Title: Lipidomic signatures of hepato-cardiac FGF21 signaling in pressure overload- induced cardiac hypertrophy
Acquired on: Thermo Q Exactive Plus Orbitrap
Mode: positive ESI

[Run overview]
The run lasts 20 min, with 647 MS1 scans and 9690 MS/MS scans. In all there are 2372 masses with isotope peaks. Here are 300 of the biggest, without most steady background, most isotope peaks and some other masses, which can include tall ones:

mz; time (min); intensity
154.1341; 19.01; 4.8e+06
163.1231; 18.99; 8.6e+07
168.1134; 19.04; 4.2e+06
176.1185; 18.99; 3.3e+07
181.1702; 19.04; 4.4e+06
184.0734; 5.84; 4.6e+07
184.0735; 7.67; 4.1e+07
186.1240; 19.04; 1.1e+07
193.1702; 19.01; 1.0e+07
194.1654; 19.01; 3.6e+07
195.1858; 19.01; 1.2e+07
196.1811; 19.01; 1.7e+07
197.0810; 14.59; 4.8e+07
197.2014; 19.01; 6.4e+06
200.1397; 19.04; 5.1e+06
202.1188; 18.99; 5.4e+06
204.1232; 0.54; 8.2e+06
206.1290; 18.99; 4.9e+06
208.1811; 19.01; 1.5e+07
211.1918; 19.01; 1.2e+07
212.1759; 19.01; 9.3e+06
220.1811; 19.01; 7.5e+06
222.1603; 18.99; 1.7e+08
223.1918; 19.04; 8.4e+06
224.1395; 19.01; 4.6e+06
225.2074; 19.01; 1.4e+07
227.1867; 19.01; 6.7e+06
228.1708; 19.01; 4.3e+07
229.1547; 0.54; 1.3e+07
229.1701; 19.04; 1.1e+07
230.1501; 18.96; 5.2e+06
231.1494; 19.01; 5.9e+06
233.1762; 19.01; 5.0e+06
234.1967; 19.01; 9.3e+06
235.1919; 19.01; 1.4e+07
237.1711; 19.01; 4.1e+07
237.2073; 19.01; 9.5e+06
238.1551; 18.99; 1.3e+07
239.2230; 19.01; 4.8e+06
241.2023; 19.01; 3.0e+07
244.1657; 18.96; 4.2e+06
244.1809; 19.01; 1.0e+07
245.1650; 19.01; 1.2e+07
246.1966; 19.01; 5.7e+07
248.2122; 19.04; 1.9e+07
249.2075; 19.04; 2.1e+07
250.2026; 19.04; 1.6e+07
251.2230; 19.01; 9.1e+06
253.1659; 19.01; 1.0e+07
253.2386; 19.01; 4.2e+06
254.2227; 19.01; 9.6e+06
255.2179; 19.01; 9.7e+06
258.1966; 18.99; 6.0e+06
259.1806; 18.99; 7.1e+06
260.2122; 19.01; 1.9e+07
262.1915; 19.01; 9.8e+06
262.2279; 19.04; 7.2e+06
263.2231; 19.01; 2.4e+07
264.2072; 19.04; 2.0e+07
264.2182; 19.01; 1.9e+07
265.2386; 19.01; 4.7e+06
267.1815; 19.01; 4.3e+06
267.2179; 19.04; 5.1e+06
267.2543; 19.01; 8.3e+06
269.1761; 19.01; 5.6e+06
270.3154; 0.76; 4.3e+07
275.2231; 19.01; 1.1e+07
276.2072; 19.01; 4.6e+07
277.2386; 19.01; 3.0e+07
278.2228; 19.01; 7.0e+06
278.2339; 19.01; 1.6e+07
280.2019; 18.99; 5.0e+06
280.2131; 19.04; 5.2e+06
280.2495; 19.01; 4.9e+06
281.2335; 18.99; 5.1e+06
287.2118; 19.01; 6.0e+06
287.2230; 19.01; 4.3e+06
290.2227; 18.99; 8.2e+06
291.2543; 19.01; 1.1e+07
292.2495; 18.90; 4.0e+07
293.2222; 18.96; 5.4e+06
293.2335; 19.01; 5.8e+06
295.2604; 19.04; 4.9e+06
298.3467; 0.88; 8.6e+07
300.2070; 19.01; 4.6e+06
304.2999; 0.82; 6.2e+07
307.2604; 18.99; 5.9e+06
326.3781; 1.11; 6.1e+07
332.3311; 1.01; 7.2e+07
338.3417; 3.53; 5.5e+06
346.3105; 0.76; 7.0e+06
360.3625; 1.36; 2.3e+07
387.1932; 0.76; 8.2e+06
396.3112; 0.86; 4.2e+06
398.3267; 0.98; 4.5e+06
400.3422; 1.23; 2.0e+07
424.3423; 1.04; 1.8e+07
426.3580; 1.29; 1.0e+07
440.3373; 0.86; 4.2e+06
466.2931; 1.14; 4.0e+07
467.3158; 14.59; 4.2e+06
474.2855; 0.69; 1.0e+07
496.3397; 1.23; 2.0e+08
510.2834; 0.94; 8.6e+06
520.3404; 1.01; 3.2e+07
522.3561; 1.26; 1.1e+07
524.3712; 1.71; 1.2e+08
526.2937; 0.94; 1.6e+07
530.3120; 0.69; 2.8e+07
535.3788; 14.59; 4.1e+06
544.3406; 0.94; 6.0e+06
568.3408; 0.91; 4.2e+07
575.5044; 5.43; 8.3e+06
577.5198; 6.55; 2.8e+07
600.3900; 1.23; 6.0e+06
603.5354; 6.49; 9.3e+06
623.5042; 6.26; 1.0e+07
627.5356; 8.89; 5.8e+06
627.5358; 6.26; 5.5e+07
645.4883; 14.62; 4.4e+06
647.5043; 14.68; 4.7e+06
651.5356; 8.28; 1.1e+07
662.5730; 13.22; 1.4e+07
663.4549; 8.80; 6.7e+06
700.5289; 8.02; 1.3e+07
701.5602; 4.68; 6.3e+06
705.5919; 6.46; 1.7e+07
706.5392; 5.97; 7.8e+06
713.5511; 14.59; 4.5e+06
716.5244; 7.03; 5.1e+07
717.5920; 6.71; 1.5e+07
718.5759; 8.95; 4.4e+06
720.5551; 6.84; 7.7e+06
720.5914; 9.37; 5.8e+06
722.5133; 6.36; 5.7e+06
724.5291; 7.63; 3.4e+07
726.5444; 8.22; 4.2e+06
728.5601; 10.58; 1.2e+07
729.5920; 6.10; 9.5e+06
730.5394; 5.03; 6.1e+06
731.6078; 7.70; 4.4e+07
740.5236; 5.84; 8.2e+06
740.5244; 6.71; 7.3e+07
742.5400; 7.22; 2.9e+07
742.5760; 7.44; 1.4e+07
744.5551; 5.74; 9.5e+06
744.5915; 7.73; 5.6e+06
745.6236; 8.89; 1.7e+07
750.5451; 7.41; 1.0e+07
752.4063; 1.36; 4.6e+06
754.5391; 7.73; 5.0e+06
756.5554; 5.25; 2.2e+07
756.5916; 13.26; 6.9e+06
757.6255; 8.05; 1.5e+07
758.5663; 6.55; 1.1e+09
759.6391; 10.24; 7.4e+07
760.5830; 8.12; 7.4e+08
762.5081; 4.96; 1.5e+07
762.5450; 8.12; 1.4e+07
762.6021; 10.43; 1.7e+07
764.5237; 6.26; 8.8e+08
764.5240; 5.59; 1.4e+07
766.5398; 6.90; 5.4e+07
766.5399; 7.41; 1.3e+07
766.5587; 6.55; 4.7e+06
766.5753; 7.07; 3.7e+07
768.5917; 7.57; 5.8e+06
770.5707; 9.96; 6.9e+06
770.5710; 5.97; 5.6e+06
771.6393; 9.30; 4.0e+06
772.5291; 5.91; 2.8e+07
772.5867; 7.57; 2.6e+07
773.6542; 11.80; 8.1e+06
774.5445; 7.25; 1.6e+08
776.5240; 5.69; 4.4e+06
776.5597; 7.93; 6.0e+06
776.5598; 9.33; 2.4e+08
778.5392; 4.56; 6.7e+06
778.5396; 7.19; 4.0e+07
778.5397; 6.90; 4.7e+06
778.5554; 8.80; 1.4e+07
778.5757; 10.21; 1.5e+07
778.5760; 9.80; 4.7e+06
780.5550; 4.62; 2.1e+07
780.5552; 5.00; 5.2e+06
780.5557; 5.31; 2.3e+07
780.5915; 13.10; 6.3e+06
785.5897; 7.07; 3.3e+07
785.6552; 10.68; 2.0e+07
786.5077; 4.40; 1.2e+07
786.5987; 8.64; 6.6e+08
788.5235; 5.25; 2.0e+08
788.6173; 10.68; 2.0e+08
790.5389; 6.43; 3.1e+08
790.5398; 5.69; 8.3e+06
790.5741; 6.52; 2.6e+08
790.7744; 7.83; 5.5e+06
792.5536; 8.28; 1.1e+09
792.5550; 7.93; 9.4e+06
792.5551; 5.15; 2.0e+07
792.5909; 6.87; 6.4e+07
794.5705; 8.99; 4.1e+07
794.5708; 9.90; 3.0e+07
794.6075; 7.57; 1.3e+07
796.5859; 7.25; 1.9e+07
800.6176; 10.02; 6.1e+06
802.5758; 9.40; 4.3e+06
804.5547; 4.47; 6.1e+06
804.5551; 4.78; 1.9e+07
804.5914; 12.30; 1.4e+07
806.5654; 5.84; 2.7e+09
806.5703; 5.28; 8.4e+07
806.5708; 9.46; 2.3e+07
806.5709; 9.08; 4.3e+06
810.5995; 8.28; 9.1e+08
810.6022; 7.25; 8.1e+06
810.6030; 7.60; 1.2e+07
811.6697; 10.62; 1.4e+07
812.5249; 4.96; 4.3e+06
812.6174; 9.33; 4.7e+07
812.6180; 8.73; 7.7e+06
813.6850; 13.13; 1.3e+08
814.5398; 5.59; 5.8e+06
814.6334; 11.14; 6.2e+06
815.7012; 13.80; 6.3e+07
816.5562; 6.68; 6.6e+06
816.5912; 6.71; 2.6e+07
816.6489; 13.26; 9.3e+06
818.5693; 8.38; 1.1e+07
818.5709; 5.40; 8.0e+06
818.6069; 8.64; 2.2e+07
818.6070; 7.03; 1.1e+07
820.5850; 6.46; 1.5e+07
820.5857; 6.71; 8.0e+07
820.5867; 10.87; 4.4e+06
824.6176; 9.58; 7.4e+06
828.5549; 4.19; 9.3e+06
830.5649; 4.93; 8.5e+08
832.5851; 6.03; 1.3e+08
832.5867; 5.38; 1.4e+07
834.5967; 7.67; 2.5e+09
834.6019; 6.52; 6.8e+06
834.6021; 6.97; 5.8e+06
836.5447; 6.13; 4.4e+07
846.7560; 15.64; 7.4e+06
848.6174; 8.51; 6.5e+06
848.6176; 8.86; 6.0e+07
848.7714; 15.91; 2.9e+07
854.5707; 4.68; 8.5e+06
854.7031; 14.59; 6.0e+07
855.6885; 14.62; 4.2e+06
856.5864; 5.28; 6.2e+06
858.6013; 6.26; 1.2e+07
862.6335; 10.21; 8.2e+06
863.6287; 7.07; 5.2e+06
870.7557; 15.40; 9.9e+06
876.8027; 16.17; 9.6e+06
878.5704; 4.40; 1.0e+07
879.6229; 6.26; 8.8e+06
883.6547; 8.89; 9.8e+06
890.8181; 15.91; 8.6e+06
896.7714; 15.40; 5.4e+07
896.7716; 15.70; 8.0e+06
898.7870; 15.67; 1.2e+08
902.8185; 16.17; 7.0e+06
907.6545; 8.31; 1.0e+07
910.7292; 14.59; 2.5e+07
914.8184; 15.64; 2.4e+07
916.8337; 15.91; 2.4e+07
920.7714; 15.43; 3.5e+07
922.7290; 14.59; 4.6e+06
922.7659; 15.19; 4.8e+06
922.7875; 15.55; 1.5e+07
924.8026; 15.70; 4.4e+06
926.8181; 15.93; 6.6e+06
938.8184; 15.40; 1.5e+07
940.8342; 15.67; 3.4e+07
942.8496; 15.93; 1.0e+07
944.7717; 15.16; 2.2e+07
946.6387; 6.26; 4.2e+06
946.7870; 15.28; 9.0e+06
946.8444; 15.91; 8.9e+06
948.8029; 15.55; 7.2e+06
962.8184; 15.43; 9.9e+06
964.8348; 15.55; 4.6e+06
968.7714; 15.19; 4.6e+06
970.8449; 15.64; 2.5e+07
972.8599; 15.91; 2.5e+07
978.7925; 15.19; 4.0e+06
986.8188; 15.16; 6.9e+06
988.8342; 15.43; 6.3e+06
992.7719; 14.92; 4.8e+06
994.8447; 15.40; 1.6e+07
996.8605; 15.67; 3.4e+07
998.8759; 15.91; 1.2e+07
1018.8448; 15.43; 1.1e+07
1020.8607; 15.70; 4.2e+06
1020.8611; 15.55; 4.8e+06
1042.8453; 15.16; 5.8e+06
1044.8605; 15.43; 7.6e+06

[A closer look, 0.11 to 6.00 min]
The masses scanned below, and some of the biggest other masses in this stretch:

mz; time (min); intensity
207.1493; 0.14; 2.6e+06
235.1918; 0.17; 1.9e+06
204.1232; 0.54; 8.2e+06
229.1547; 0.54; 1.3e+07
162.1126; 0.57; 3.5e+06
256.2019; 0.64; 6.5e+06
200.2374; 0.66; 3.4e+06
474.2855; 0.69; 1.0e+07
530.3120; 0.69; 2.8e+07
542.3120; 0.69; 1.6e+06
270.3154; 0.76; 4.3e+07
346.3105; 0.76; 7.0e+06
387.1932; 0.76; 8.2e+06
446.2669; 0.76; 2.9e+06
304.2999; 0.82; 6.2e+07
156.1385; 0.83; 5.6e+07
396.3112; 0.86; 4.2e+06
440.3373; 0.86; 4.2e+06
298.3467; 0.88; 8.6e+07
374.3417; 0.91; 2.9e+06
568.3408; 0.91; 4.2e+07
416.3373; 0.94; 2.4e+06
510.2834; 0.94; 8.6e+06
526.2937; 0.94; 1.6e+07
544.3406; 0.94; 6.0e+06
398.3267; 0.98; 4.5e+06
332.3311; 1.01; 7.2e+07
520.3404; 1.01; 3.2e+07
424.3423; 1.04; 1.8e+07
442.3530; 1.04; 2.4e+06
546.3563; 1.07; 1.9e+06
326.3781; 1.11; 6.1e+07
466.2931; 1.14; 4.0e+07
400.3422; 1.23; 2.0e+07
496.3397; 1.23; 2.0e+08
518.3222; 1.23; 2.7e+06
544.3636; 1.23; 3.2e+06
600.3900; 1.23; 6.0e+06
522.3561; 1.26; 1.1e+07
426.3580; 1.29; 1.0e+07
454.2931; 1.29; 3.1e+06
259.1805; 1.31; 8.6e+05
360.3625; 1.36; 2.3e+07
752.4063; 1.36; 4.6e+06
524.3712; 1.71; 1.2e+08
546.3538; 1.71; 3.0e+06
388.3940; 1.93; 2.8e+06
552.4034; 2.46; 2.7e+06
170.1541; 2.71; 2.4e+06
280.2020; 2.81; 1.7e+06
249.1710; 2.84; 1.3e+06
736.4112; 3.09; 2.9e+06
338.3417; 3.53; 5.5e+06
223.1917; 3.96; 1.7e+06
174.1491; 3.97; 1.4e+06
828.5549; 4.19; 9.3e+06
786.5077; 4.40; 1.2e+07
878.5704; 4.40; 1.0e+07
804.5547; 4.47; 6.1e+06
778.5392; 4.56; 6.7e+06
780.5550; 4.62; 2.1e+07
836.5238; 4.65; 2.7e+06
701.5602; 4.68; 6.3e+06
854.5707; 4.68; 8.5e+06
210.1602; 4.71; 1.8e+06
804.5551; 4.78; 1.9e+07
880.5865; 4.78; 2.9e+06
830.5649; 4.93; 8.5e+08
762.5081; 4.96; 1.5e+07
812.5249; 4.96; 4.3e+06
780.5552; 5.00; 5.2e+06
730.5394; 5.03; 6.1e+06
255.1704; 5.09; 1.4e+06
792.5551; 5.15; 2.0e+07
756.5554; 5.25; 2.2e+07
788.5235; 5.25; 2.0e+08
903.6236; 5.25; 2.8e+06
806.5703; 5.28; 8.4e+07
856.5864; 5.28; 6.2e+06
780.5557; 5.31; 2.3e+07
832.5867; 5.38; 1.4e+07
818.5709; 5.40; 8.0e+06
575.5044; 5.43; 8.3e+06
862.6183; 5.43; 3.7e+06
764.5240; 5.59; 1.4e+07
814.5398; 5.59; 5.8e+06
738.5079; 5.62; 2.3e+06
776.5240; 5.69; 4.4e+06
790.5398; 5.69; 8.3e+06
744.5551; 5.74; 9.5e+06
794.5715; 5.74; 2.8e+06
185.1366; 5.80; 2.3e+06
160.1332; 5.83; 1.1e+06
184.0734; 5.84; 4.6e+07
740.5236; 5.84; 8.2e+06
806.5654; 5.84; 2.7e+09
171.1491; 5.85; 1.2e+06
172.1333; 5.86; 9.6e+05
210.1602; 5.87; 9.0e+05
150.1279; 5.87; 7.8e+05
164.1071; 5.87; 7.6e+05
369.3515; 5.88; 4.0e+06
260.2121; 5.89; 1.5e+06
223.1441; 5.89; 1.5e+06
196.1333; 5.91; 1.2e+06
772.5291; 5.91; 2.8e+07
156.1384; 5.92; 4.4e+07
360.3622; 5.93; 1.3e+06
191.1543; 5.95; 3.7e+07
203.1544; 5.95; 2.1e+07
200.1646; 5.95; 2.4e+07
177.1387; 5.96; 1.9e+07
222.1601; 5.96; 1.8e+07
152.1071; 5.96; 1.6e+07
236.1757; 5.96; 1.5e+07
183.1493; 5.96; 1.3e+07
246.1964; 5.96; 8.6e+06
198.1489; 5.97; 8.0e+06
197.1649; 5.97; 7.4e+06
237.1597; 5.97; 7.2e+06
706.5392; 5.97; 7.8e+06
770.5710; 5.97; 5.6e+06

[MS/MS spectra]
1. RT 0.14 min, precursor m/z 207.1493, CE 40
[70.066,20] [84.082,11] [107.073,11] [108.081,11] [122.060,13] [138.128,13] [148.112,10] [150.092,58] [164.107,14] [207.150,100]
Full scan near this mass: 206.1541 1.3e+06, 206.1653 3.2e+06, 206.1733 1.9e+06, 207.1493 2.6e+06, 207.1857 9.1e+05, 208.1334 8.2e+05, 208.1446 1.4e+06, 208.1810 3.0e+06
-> Tentative composition C12H19N2O+. Estimated probability 0.52.
Peak assignments:
- 207.150: C12H19N2O+ (precursor)
- 164.107: C10H14NO+
- 150.092: C9H12NO+
- 148.112: C10H14N+
- 138.128: C9H16N+
- 122.060: C7H8NO+
- 108.081: C7H10N+
- 107.073: C7H9N+•
- 84.082: C5H10N+
- 70.066: C4H8N+

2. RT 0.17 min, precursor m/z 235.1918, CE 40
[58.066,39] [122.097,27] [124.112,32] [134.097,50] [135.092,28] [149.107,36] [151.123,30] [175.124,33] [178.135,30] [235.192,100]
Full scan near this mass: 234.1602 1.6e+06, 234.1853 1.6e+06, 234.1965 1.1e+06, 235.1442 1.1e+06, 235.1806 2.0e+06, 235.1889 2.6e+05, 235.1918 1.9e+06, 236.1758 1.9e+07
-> The ion is C13H23N4+. This ion alone may not settle the call. Estimated probability 0.96.
Peak assignments:
- 235.192: C13H23N4+ (precursor)
- 178.135: C10H16N3+
- 175.124: C11H15N2+
- 151.123: C9H15N2+
- 149.107: C9H13N2+
- 124.112: C8H14N+
- 58.066: C3H8N+

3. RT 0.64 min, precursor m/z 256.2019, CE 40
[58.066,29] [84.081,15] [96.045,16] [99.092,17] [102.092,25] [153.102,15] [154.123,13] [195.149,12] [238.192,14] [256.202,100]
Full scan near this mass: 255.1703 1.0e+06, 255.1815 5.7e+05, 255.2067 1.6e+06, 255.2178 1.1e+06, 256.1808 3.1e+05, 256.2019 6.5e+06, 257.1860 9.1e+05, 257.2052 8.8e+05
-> Ion C13H26N3O2+; neutral C13H25N3O2, RDBE 3; structure open.
Peak assignments:
- 256.202: C13H26N3O2+ (precursor)
- 238.192: C13H24N3O+
- 195.149: C11H19N2O+
- 154.123: C9H16NO+
- 153.102: C8H13N2O+
- 102.092: C5H12NO+
- 99.092: C5H11N2+
- 96.045: C5H6NO+
- 84.081: C5H10N+
- 58.066: C3H8N+

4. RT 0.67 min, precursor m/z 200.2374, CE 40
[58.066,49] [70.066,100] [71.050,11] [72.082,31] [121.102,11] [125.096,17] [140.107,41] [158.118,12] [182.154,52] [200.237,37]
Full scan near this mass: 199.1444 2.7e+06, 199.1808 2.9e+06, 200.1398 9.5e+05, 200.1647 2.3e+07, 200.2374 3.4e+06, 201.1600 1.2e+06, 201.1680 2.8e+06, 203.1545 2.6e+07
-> Tentative composition C13H30N+. The spectrum may be mixed.

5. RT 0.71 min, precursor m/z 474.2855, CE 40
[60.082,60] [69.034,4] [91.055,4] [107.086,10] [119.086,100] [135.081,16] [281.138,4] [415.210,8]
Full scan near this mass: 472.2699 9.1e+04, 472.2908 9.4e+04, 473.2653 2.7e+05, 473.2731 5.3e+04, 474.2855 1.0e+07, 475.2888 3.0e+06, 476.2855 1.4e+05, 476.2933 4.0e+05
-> Formula only (level 4): ion C27H40NO6+; adduct uncertain.
Peak assignments:
- 119.086: C9H11+
- 107.086: C8H11+
- 91.055: C7H7+
- 60.082: C3H10N+

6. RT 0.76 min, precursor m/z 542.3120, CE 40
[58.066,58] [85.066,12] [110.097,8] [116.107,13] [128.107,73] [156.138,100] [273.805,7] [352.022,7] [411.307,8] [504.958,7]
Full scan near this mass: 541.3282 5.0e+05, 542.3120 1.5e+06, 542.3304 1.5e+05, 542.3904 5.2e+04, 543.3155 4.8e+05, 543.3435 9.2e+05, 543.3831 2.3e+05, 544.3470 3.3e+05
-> Formula candidates: C31H44NO7+, score 0.84. Assuming C31H44NO7+: assigned ions: 156.138 C9H18NO+, 128.107 C7H14NO+, 116.107 C6H14NO+, 110.097 C7H12N+, 85.066 C5H9O+, 58.066 C3H8N+.

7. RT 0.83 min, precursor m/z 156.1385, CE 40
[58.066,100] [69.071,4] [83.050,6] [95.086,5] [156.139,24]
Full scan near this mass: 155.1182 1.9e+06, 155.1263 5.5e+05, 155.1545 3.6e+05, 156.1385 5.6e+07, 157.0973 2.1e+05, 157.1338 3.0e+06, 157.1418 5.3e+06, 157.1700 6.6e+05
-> The ion is C9H18NO+. Estimated probability 1.00. Class: Piperidines.
Peak assignments:
- 156.139: C9H18NO+ (precursor)
- 95.086: C7H11+
- 83.050: C5H7O+
- 58.066: C3H8N+

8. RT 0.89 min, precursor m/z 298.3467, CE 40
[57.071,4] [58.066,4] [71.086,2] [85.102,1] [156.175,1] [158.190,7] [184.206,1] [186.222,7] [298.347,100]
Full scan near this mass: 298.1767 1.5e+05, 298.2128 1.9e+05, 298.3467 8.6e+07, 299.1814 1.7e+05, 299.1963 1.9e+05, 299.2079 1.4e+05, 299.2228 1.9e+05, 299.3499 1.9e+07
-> The ion is C20H44N+. Estimated probability 1.00. Class: Organonitrogen compounds.
Peak assignments:
- 298.347: C20H44N+ (precursor)
- 186.222: C12H28N+
- 158.190: C10H24N+
- 156.175: C10H22N+
- 85.102: C6H13+
- 71.086: C5H11+
- 58.066: C3H8N+
- 57.071: C4H9+

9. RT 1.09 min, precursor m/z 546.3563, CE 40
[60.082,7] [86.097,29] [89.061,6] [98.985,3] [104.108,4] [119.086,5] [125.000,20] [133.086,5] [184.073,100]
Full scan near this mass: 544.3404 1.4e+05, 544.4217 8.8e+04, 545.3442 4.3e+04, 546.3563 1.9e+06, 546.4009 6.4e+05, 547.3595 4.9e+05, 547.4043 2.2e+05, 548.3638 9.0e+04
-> LPC 20:3, C28H52NO7P, [M+H]+; lysophosphatidylcholine by its class-specific fragments.
Peak assignments:
- 184.073: C5H15NO4P+
- 125.000: C2H6O4P+
- 119.086: C9H11+
- 104.108: C5H14NO+
- 86.097: C5H12N+
- 60.082: C3H10N+

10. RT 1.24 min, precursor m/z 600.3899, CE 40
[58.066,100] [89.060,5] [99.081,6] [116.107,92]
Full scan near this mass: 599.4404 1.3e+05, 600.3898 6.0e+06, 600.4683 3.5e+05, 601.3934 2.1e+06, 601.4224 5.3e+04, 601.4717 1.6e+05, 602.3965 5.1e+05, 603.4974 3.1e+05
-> Precursor ion composition C35H54NO7+; no structure assigned.
Peak assignments:
- 116.107: C6H14NO+
- 99.081: C6H11O+
- 58.066: C3H8N+

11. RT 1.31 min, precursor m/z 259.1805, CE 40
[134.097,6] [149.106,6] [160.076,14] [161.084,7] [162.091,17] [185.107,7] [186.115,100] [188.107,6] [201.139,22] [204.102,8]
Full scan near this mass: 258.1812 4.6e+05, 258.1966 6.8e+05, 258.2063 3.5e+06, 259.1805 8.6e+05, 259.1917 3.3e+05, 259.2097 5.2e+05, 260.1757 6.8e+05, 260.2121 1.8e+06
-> Unassigned. The spectrum may be mixed.

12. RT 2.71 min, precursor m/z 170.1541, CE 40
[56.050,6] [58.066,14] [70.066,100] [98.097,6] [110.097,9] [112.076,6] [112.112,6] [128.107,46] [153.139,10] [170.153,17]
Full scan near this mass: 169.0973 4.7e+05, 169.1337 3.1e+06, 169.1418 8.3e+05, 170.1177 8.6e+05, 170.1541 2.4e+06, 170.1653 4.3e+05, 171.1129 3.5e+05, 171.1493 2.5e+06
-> C10H20NO+; most likely C10H19NO as [M+H]+. No structure assigned. Estimated probability 0.73.
Peak assignments:
- 170.153: C10H20NO+ (precursor)
- 128.107: C7H14NO+
- 112.112: C7H14N+
- 112.076: C6H10NO+
- 110.097: C7H12N+
- 98.097: C6H12N+
- 70.066: C4H8N+
- 58.066: C3H8N+
- 56.050: C3H6N+

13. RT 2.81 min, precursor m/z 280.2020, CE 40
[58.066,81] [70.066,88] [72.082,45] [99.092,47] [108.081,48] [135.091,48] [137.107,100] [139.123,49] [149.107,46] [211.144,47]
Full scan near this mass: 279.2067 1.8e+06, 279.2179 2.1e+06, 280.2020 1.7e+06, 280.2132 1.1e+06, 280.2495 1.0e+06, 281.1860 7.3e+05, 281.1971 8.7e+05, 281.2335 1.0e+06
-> Fragments with one fitting formula: 139.123 C8H15N2+, 108.081 C7H10N+, 99.092 C5H11N2+, 72.082 C4H10N+, 70.066 C4H8N+, 58.066 C3H8N+. Commonly read as 70.066 (proline immonium), though other structures fit. The spectrum may be mixed.

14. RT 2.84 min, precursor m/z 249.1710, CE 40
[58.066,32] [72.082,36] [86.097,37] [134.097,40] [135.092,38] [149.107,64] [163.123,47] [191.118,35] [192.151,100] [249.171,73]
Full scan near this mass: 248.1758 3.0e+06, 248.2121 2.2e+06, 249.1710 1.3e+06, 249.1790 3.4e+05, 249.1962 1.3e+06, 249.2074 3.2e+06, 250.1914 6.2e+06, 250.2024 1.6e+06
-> Fragments with one fitting formula: 86.097 C5H12N+, 72.082 C4H10N+, 58.066 C3H8N+. Commonly read as 86.097 (leucine or isoleucine immonium), though other structures fit. The spectrum may be mixed.

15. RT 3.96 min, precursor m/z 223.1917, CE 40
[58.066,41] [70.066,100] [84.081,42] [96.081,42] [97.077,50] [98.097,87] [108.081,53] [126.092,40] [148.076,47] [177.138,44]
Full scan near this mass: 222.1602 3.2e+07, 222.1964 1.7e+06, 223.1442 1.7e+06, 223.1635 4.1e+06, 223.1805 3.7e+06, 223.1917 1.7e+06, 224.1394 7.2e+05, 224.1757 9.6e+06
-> Tentative composition C12H23N4+. This ion alone may not settle the call. Estimated probability 0.90. The spectrum may be mixed.
Peak assignments:
- 108.081: C7H10N+
- 98.097: C6H12N+
- 97.077: C5H9N2+
- 96.081: C6H10N+
- 84.081: C5H10N+
- 70.066: C4H8N+
- 58.066: C3H8N+

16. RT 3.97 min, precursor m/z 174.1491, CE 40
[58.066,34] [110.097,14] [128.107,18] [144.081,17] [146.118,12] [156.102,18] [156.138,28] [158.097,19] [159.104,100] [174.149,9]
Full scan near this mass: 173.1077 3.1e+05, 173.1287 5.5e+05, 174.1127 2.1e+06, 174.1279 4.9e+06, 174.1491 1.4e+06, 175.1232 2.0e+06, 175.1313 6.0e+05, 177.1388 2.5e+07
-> C9H20NO2+; most likely C9H19NO2 as [M+H]+. No structure assigned. The spectrum may be mixed.

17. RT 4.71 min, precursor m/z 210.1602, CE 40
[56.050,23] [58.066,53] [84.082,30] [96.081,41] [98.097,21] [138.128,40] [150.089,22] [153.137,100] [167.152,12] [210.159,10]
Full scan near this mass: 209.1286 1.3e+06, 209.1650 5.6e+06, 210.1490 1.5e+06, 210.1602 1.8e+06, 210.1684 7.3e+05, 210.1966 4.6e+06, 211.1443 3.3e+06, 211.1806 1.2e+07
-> The ion is C11H20N3O+. This ion alone may not settle the call. Estimated probability 0.96. The spectrum may be mixed.
Peak assignments:
- 210.159: C11H20N3O+ (precursor)
- 138.128: C9H16N+
- 98.097: C6H12N+
- 96.081: C6H10N+
- 84.082: C5H10N+
- 58.066: C3H8N+
- 56.050: C3H6N+

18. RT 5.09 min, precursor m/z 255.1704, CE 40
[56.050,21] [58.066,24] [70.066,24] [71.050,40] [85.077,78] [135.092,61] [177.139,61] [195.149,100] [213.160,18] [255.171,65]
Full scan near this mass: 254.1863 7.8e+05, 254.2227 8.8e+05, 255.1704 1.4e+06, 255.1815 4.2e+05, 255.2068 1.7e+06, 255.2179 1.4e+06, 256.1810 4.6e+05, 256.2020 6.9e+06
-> Losses from the precursor: C2H4O2 to 195.149. Fragments with one fitting formula: 85.077 C4H9N2+, 71.050 C4H7O+, 70.066 C4H8N+, 58.066 C3H8N+, 56.050 C3H6N+. Commonly read as 70.066 (proline immonium), though other structures fit. The spectrum may be mixed.

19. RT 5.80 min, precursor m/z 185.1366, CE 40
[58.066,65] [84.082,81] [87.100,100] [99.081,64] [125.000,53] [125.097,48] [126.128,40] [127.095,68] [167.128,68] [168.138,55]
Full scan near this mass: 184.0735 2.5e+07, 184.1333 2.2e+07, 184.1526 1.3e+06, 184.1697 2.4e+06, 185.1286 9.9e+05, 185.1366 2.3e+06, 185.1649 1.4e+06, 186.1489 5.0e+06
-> The ion is C10H18NO2+. The selected precursor is its M+1 isotope peak. The spectrum may be mixed.

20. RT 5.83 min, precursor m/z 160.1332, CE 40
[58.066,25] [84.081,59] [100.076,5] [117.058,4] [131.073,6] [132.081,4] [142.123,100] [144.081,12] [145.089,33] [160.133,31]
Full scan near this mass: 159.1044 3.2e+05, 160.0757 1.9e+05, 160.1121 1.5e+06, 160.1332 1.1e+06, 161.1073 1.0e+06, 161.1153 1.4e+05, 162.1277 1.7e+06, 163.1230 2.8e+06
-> The ion is C8H18NO2+. Estimated probability 1.00.
Peak assignments:
- 160.133: C8H18NO2+ (precursor)
- 142.123: C8H16NO+
- 100.076: C5H10NO+
- 84.081: C5H10N+
- 58.066: C3H8N+

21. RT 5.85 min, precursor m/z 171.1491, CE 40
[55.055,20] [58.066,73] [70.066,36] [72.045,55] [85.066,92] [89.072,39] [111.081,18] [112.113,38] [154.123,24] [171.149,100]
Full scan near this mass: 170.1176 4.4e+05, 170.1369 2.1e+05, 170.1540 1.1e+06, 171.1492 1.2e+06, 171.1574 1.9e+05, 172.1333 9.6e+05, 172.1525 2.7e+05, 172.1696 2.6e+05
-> C9H19N2O+; most likely C9H18N2O as [M+H]+. No structure assigned. Estimated probability 0.77.
Peak assignments:
- 171.149: C9H19N2O+ (precursor)
- 154.123: C9H16NO+
- 112.113: C7H14N+
- 111.081: C7H11O+
- 89.072: C3H9N2O+
- 85.066: C5H9O+
- 72.045: C3H6NO+
- 70.066: C4H8N+
- 58.066: C3H8N+
- 55.055: C4H7+

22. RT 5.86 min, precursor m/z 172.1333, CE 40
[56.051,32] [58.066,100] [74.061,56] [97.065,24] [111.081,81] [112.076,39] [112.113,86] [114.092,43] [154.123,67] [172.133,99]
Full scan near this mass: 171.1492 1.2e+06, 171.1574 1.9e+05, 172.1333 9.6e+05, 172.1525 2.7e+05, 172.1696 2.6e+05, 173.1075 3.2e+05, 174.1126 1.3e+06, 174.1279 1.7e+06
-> The ion is C9H18NO2+. Estimated probability 0.96.
Peak assignments:
- 172.133: C9H18NO2+ (precursor)
- 154.123: C9H16NO+
- 114.092: C6H12NO+
- 112.113: C7H14N+
- 112.076: C6H10NO+
- 111.081: C7H11O+
- 97.065: C6H9O+
- 74.061: C3H8NO+
- 58.066: C3H8N+
- 56.051: C3H6N+

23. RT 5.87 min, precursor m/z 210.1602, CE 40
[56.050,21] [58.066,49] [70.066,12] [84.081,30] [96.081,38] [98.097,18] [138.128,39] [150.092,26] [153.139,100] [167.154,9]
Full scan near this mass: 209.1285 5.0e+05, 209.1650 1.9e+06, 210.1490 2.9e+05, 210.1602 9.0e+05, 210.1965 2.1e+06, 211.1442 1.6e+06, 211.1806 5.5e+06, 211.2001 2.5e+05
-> The ion is C11H20N3O+. This ion alone may not settle the call. Estimated probability 0.93.
Peak assignments:
- 167.154: C10H19N2+
- 153.139: C9H17N2+
- 150.092: C9H12NO+
- 138.128: C9H16N+
- 98.097: C6H12N+
- 96.081: C6H10N+
- 84.081: C5H10N+
- 70.066: C4H8N+
- 58.066: C3H8N+
- 56.050: C3H6N+

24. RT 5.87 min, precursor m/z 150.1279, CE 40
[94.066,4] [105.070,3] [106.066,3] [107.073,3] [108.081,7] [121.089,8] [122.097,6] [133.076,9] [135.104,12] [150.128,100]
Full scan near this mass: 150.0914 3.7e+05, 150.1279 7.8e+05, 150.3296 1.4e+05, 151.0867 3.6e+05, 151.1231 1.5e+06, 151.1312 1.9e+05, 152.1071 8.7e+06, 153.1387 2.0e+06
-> The ion is C10H16N+. Estimated probability 1.00.
Peak assignments:
- 150.128: C10H16N+ (precursor)
- 121.089: C8H11N+•
- 108.081: C7H10N+
- 107.073: C7H9N+•
- 106.066: C7H8N+
- 105.070: C8H9+
- 94.066: C6H8N+

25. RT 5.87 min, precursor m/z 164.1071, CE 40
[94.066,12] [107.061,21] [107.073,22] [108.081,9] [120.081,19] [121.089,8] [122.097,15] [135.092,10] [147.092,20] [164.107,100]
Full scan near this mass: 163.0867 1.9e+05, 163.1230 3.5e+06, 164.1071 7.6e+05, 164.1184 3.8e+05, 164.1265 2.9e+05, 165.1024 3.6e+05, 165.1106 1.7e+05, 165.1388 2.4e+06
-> The ion is C10H14NO+. Estimated probability 0.92.
Peak assignments:
- 164.107: C10H14NO+ (precursor)
- 121.089: C8H11N+•
- 108.081: C7H10N+
- 107.073: C7H9N+•
- 94.066: C6H8N+

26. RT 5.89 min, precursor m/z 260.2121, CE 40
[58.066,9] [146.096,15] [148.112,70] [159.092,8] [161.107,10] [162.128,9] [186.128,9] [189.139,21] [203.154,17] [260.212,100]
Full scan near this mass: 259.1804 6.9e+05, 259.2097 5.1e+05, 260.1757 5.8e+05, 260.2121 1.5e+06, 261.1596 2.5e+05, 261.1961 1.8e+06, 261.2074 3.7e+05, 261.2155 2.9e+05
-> The ion is C16H26N3+. This ion alone may not settle the call. Estimated probability 0.94.
Peak assignments:
- 260.212: C16H26N3+ (precursor)
- 189.139: C12H17N2+
- 186.128: C13H16N+
- 162.128: C11H16N+
- 161.107: C10H13N2+
- 148.112: C10H14N+
- 146.096: C10H12N+
- 58.066: C3H8N+

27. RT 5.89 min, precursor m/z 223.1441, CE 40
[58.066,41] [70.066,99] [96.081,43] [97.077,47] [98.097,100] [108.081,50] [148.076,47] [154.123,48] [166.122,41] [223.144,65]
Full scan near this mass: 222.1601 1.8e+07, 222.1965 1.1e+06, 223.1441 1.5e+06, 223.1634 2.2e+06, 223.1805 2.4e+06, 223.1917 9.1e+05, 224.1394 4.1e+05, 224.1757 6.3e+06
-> The ion is C12H19N2O2+. This ion alone may not settle the call. Estimated probability 0.97.
Peak assignments:
- 223.144: C12H19N2O2+ (precursor)
- 154.123: C9H16NO+
- 148.076: C9H10NO+
- 108.081: C7H10N+
- 98.097: C6H12N+
- 97.077: C5H9N2+
- 96.081: C6H10N+
- 70.066: C4H8N+
- 58.066: C3H8N+

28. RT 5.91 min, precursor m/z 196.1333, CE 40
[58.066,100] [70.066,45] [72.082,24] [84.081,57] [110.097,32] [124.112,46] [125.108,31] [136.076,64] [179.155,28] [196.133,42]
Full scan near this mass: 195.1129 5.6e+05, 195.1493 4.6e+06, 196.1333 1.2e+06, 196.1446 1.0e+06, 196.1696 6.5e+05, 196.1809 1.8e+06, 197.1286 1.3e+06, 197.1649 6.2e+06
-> The ion is C11H18NO2+. Estimated probability 0.98.
Peak assignments:
- 196.133: C11H18NO2+ (precursor)
- 136.076: C8H10NO+
- 124.112: C8H14N+
- 110.097: C7H12N+
- 84.081: C5H10N+
- 72.082: C4H10N+
- 70.066: C4H8N+
- 58.066: C3H8N+

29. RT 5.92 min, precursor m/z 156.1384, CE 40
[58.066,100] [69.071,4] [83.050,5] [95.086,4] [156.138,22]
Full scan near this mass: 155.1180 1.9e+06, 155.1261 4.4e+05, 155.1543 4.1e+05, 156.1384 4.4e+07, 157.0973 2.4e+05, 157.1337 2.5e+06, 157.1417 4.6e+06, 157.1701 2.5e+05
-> The ion is C9H18NO+. Estimated probability 1.00. Class: Piperidines.
Peak assignments:
- 156.138: C9H18NO+ (precursor)
- 95.086: C7H11+
- 83.050: C5H7O+
- 58.066: C3H8N+

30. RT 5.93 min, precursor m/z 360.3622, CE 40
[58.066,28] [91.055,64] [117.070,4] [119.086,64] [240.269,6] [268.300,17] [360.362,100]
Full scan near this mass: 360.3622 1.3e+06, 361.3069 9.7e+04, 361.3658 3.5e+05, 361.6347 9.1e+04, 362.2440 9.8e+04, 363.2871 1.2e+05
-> The ion is C25H46N+. Estimated probability 1.00. Class: Benzene and substituted derivatives.
Peak assignments:
- 360.362: C25H46N+ (precursor)
- 119.086: C9H11+
- 117.070: C9H9+
- 91.055: C7H7+
- 58.066: C3H8N+

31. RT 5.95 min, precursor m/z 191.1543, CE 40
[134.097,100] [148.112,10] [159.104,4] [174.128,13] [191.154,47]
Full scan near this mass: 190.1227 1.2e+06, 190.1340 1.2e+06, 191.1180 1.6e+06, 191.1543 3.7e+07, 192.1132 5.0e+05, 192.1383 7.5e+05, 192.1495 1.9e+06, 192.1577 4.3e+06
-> The ion is C12H19N2+. Estimated probability 0.99.
Peak assignments:
- 191.154: C12H19N2+ (precursor)
- 174.128: C12H16N+
- 148.112: C10H14N+

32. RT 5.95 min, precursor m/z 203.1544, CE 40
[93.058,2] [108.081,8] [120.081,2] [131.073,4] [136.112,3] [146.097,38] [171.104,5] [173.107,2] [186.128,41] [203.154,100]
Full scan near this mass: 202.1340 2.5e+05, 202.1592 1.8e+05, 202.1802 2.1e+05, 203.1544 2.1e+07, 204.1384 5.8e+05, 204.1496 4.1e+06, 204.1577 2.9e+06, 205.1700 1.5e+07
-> The ion is C13H19N2+. Estimated probability 0.96.
Peak assignments:
- 203.154: C13H19N2+ (precursor)
- 186.128: C13H16N+
- 171.104: C12H13N+•
- 146.097: C10H12N+
- 136.112: C9H14N+
- 108.081: C7H10N+

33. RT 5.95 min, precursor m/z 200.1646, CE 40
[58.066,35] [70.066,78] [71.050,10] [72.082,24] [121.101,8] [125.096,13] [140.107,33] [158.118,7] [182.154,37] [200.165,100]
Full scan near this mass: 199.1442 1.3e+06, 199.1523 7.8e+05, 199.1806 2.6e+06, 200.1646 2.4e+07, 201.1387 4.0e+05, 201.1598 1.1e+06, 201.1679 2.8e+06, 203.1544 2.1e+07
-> The ion is C11H22NO2+. Estimated probability 0.93.
Peak assignments:
- 200.165: C11H22NO2+ (precursor)
- 182.154: C11H20NO+
- 158.118: C8H16NO2+
- 140.107: C8H14NO+
- 125.096: C8H13O+
- 121.101: C9H13+
- 72.082: C4H10N+
- 71.050: C4H7O+
- 70.066: C4H8N+
- 58.066: C3H8N+

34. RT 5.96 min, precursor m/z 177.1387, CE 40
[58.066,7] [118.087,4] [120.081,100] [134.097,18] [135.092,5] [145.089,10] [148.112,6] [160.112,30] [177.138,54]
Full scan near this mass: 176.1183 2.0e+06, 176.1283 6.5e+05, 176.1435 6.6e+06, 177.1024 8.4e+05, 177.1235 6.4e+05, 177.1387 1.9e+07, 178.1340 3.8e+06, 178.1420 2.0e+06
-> The ion is C11H17N2+. Estimated probability 1.00.
Peak assignments:
- 177.138: C11H17N2+ (precursor)
- 160.112: C11H14N+
- 148.112: C10H14N+
- 145.089: C10H11N+•
- 58.066: C3H8N+

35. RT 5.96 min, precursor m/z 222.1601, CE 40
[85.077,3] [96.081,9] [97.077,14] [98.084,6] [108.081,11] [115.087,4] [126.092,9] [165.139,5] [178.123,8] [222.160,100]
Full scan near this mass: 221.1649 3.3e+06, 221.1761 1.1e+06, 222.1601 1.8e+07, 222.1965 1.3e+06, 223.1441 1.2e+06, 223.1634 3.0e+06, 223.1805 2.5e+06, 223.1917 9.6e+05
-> Tentative composition C12H20N3O+. Estimated probability 0.52.
Peak assignments:
- 222.160: C12H20N3O+ (precursor)
- 178.123: C11H16NO+
- 165.139: C10H17N2+
- 126.092: C7H12NO+
- 115.087: C5H11N2O+
- 108.081: C7H10N+
- 97.077: C5H9N2+
- 96.081: C6H10N+
- 85.077: C4H9N2+

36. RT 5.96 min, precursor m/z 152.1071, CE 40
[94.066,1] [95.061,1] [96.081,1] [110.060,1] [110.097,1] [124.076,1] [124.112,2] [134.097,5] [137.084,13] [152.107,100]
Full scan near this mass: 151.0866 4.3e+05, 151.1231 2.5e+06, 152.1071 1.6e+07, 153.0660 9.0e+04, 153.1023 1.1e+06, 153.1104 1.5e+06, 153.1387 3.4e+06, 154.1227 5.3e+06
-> The ion is C9H14NO+. Estimated probability 1.00.
Peak assignments:
- 152.107: C9H14NO+ (precursor)
- 137.084: C8H11NO+•
- 124.112: C8H14N+
- 124.076: C7H10NO+
- 110.097: C7H12N+
- 110.060: C6H8NO+
- 96.081: C6H10N+
- 94.066: C6H8N+

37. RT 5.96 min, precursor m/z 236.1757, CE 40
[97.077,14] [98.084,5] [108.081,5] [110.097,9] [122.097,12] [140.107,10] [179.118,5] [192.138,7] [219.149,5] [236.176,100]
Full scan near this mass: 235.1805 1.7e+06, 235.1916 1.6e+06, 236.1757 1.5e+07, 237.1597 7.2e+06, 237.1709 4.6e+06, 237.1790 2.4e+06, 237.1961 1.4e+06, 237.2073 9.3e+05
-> The ion is C13H22N3O+. This ion alone may not settle the call. Estimated probability 0.97.
Peak assignments:
- 236.176: C13H22N3O+ (precursor)
- 140.107: C8H14NO+
- 110.097: C7H12N+
- 108.081: C7H10N+
- 97.077: C5H9N2+

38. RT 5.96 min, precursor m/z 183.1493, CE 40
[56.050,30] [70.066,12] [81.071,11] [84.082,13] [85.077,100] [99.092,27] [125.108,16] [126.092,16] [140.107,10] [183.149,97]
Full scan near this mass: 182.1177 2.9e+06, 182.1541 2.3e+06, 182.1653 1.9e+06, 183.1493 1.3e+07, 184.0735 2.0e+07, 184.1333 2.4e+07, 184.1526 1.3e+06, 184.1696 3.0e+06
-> The ion is C10H19N2O+. Estimated probability 0.95.
Peak assignments:
- 183.149: C10H19N2O+ (precursor)
- 140.107: C8H14NO+
- 126.092: C7H12NO+
- 125.108: C7H13N2+
- 99.092: C5H11N2+
- 85.077: C4H9N2+
- 84.082: C5H10N+
- 81.071: C6H9+
- 70.066: C4H8N+
- 56.050: C3H6N+

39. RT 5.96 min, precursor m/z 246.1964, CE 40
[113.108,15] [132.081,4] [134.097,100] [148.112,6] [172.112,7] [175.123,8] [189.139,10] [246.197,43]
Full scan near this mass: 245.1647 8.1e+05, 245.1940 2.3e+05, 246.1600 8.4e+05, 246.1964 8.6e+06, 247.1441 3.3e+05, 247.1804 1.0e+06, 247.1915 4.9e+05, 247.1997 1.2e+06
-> Best formula C15H23N3 as [M+H]+; not identified further.
Peak assignments:
- 246.197: C15H24N3+ (precursor)
- 175.123: C11H15N2+
- 172.112: C12H14N+
- 148.112: C10H14N+
- 113.108: C6H13N2+

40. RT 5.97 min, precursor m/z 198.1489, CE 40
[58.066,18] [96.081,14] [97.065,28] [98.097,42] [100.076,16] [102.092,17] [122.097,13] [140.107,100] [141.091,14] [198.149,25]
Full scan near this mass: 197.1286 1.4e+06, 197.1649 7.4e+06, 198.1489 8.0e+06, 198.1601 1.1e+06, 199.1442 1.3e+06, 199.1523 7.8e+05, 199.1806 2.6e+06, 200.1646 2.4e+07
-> The ion is C11H20NO2+. Estimated probability 0.97.
Peak assignments:
- 198.149: C11H20NO2+ (precursor)
- 141.091: C8H13O2+
- 140.107: C8H14NO+
- 102.092: C5H12NO+
- 100.076: C5H10NO+
- 98.097: C6H12N+
- 97.065: C6H9O+
- 96.081: C6H10N+
- 58.066: C3H8N+

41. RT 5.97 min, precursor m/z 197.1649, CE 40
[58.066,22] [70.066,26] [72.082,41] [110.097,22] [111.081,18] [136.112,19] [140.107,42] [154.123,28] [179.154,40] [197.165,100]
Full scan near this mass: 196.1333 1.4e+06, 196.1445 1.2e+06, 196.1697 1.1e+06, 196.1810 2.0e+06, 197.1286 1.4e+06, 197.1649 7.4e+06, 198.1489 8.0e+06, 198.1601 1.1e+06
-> The ion is C11H21N2O+. Estimated probability 0.98.
Peak assignments:
- 197.165: C11H21N2O+ (precursor)
- 179.154: C11H19N2+
- 154.123: C9H16NO+
- 140.107: C8H14NO+
- 136.112: C9H14N+
- 111.081: C7H11O+
- 110.097: C7H12N+
- 72.082: C4H10N+
- 70.066: C4H8N+
- 58.066: C3H8N+

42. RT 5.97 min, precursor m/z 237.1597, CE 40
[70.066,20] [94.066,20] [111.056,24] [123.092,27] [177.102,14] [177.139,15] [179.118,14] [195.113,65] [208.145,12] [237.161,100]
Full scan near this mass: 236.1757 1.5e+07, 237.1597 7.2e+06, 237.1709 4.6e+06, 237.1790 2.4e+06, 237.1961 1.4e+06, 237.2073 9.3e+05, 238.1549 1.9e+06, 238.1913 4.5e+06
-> The ion is C13H21N2O2+. This ion alone may not settle the call. Estimated probability 0.95.
Peak assignments:
- 237.161: C13H21N2O2+ (precursor)
- 195.113: C10H15N2O2+
- 177.139: C11H17N2+
- 177.102: C10H13N2O+
- 123.092: C7H11N2+
- 111.056: C5H7N2O+
- 94.066: C6H8N+
- 70.066: C4H8N+

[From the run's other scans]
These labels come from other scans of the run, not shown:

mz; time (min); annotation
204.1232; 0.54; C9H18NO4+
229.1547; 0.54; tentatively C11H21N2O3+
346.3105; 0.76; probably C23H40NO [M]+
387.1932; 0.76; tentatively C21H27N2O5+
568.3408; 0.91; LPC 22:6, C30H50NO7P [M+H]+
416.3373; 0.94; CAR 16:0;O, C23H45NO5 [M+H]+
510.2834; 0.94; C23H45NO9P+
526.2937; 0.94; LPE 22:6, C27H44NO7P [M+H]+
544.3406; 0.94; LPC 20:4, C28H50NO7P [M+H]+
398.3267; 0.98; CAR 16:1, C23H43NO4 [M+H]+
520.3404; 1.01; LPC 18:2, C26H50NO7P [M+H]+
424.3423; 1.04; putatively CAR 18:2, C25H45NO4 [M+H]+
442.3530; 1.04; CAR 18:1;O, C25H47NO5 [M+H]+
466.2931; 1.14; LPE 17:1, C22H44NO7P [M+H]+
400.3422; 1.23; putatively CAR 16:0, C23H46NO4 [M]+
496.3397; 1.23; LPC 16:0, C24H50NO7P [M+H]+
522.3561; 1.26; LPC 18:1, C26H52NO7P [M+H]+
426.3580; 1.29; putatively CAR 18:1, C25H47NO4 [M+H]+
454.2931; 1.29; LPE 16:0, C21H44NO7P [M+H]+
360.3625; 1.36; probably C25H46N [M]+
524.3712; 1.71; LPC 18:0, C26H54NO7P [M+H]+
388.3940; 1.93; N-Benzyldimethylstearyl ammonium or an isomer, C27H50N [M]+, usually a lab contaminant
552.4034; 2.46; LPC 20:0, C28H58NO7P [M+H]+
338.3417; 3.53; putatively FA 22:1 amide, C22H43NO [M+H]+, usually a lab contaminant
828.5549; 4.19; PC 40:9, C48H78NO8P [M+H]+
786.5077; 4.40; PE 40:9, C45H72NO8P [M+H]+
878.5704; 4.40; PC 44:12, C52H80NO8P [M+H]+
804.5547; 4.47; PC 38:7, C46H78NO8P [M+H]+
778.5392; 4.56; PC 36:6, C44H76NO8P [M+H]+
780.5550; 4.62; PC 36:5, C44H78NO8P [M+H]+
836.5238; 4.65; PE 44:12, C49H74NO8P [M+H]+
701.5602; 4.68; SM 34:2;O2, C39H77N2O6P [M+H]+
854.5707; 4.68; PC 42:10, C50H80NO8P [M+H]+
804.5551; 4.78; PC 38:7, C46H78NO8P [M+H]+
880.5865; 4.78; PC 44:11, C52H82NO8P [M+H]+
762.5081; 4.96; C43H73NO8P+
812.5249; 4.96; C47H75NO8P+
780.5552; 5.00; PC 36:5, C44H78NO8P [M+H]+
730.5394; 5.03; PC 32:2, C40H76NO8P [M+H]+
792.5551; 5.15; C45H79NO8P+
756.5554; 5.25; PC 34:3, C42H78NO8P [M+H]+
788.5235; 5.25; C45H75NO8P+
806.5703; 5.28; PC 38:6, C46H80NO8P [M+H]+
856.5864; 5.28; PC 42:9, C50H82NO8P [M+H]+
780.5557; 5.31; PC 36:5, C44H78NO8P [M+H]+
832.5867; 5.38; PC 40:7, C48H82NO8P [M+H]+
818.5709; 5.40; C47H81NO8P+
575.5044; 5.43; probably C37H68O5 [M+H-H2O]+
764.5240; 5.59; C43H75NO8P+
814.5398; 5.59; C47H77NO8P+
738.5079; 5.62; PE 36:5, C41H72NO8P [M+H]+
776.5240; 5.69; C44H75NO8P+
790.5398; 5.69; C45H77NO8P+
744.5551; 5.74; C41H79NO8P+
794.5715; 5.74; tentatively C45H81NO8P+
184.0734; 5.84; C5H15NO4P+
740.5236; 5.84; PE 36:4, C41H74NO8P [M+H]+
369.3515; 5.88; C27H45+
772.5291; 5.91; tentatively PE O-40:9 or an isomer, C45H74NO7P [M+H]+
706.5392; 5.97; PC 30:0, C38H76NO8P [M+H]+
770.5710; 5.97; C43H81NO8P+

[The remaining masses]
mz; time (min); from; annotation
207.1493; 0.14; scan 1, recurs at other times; tentatively C12H19N2O+ (perhaps background, or a peak's tail)
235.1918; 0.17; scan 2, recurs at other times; probably C13H23N4+ (perhaps background, or a peak's tail)
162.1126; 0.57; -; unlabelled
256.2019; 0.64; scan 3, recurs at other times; C13H26N3O2+ (perhaps background, or a peak's tail)
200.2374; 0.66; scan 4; tentatively C13H30N+ (the spectrum may be mixed)
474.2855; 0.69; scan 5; C27H40NO6+
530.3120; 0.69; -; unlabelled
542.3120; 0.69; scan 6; unlabelled
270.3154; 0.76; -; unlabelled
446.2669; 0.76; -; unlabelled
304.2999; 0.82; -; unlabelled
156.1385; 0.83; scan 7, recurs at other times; C9H18NO+ (perhaps background, or a peak's tail)
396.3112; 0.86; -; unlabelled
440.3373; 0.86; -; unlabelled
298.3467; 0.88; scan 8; C20H44N+
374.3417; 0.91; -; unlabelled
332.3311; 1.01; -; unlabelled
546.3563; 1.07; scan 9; LPC 20:3, C28H52NO7P [M+H]+
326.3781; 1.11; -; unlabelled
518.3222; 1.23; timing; probably [M+Na]+ of the molecule that gives 496.3397 (LPC 16:0)
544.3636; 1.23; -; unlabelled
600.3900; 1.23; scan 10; C35H54NO7+
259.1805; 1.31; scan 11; unlabelled
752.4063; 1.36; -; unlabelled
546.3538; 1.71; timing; probably [M+Na]+ of the molecule that gives 524.3712 (LPC 18:0)
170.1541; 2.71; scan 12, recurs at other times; probably C10H19NO [M+H]+ (perhaps background, or a peak's tail)
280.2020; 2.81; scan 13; unlabelled
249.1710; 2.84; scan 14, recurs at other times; unlabelled (perhaps background, or a peak's tail)
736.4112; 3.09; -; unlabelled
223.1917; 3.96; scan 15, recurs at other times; tentatively C12H23N4+ (the spectrum may be mixed) (perhaps background, or a peak's tail)
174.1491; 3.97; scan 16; probably C9H19NO2 [M+H]+ (the spectrum may be mixed)
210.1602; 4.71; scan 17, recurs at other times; probably C11H20N3O+ (the spectrum may be mixed) (perhaps background, or a peak's tail)
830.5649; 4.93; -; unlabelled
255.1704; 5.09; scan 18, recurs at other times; unlabelled (perhaps background, or a peak's tail)
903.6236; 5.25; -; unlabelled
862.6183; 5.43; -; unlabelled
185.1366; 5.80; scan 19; perhaps an isotope peak of C10H18NO2+
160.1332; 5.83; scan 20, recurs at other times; C8H18NO2+ (perhaps background, or a peak's tail)
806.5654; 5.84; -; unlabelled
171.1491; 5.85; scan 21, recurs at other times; probably C9H18N2O [M+H]+ (perhaps background, or a peak's tail)
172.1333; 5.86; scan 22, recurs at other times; C9H18NO2+ (perhaps background, or a peak's tail)
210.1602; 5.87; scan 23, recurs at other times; probably C11H20N3O+ (perhaps background, or a peak's tail)
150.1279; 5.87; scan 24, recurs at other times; C10H16N+ (perhaps background, or a peak's tail)
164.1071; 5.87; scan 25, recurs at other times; C10H14NO+ (perhaps background, or a peak's tail)
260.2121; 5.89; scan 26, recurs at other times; probably C16H26N3+ (perhaps background, or a peak's tail)
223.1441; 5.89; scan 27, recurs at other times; probably C12H19N2O2+ (perhaps background, or a peak's tail)
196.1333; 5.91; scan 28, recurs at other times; C11H18NO2+ (perhaps background, or a peak's tail)
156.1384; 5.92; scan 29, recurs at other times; C9H18NO+ (perhaps background, or a peak's tail)
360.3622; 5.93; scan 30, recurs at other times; C25H46N+ (perhaps background, or a peak's tail)
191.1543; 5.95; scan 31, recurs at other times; C12H19N2+ (perhaps background, or a peak's tail)
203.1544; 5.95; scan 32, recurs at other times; C13H19N2+ (perhaps background, or a peak's tail)
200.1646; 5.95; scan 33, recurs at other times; C11H22NO2+ (perhaps background, or a peak's tail)
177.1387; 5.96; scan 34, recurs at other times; C11H17N2+ (perhaps background, or a peak's tail)
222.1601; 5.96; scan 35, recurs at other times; tentatively C12H20N3O+ (perhaps background, or a peak's tail)
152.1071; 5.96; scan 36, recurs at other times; C9H14NO+ (perhaps background, or a peak's tail)
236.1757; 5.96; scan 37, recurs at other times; probably C13H22N3O+ (perhaps background, or a peak's tail)
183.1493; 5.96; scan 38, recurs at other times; C10H19N2O+ (perhaps background, or a peak's tail)
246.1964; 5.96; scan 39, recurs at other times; probably C15H23N3 [M+H]+ (perhaps background, or a peak's tail)
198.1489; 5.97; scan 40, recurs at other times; C11H20NO2+ (perhaps background, or a peak's tail)
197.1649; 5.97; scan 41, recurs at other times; C11H21N2O+ (perhaps background, or a peak's tail)
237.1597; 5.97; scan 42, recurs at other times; probably C13H21N2O2+ (perhaps background, or a peak's tail)

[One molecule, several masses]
- At 1.23 min, 2 masses probably come from one molecule, LPC 16:0 (C24H50NO7P): 496.3397 [M+H]+ and 518.3222 [M+Na]+.
- At 1.71 min, 2 masses probably come from one molecule, LPC 18:0 (C26H54NO7P): 524.3712 [M+H]+ and 546.3538 [M+Na]+.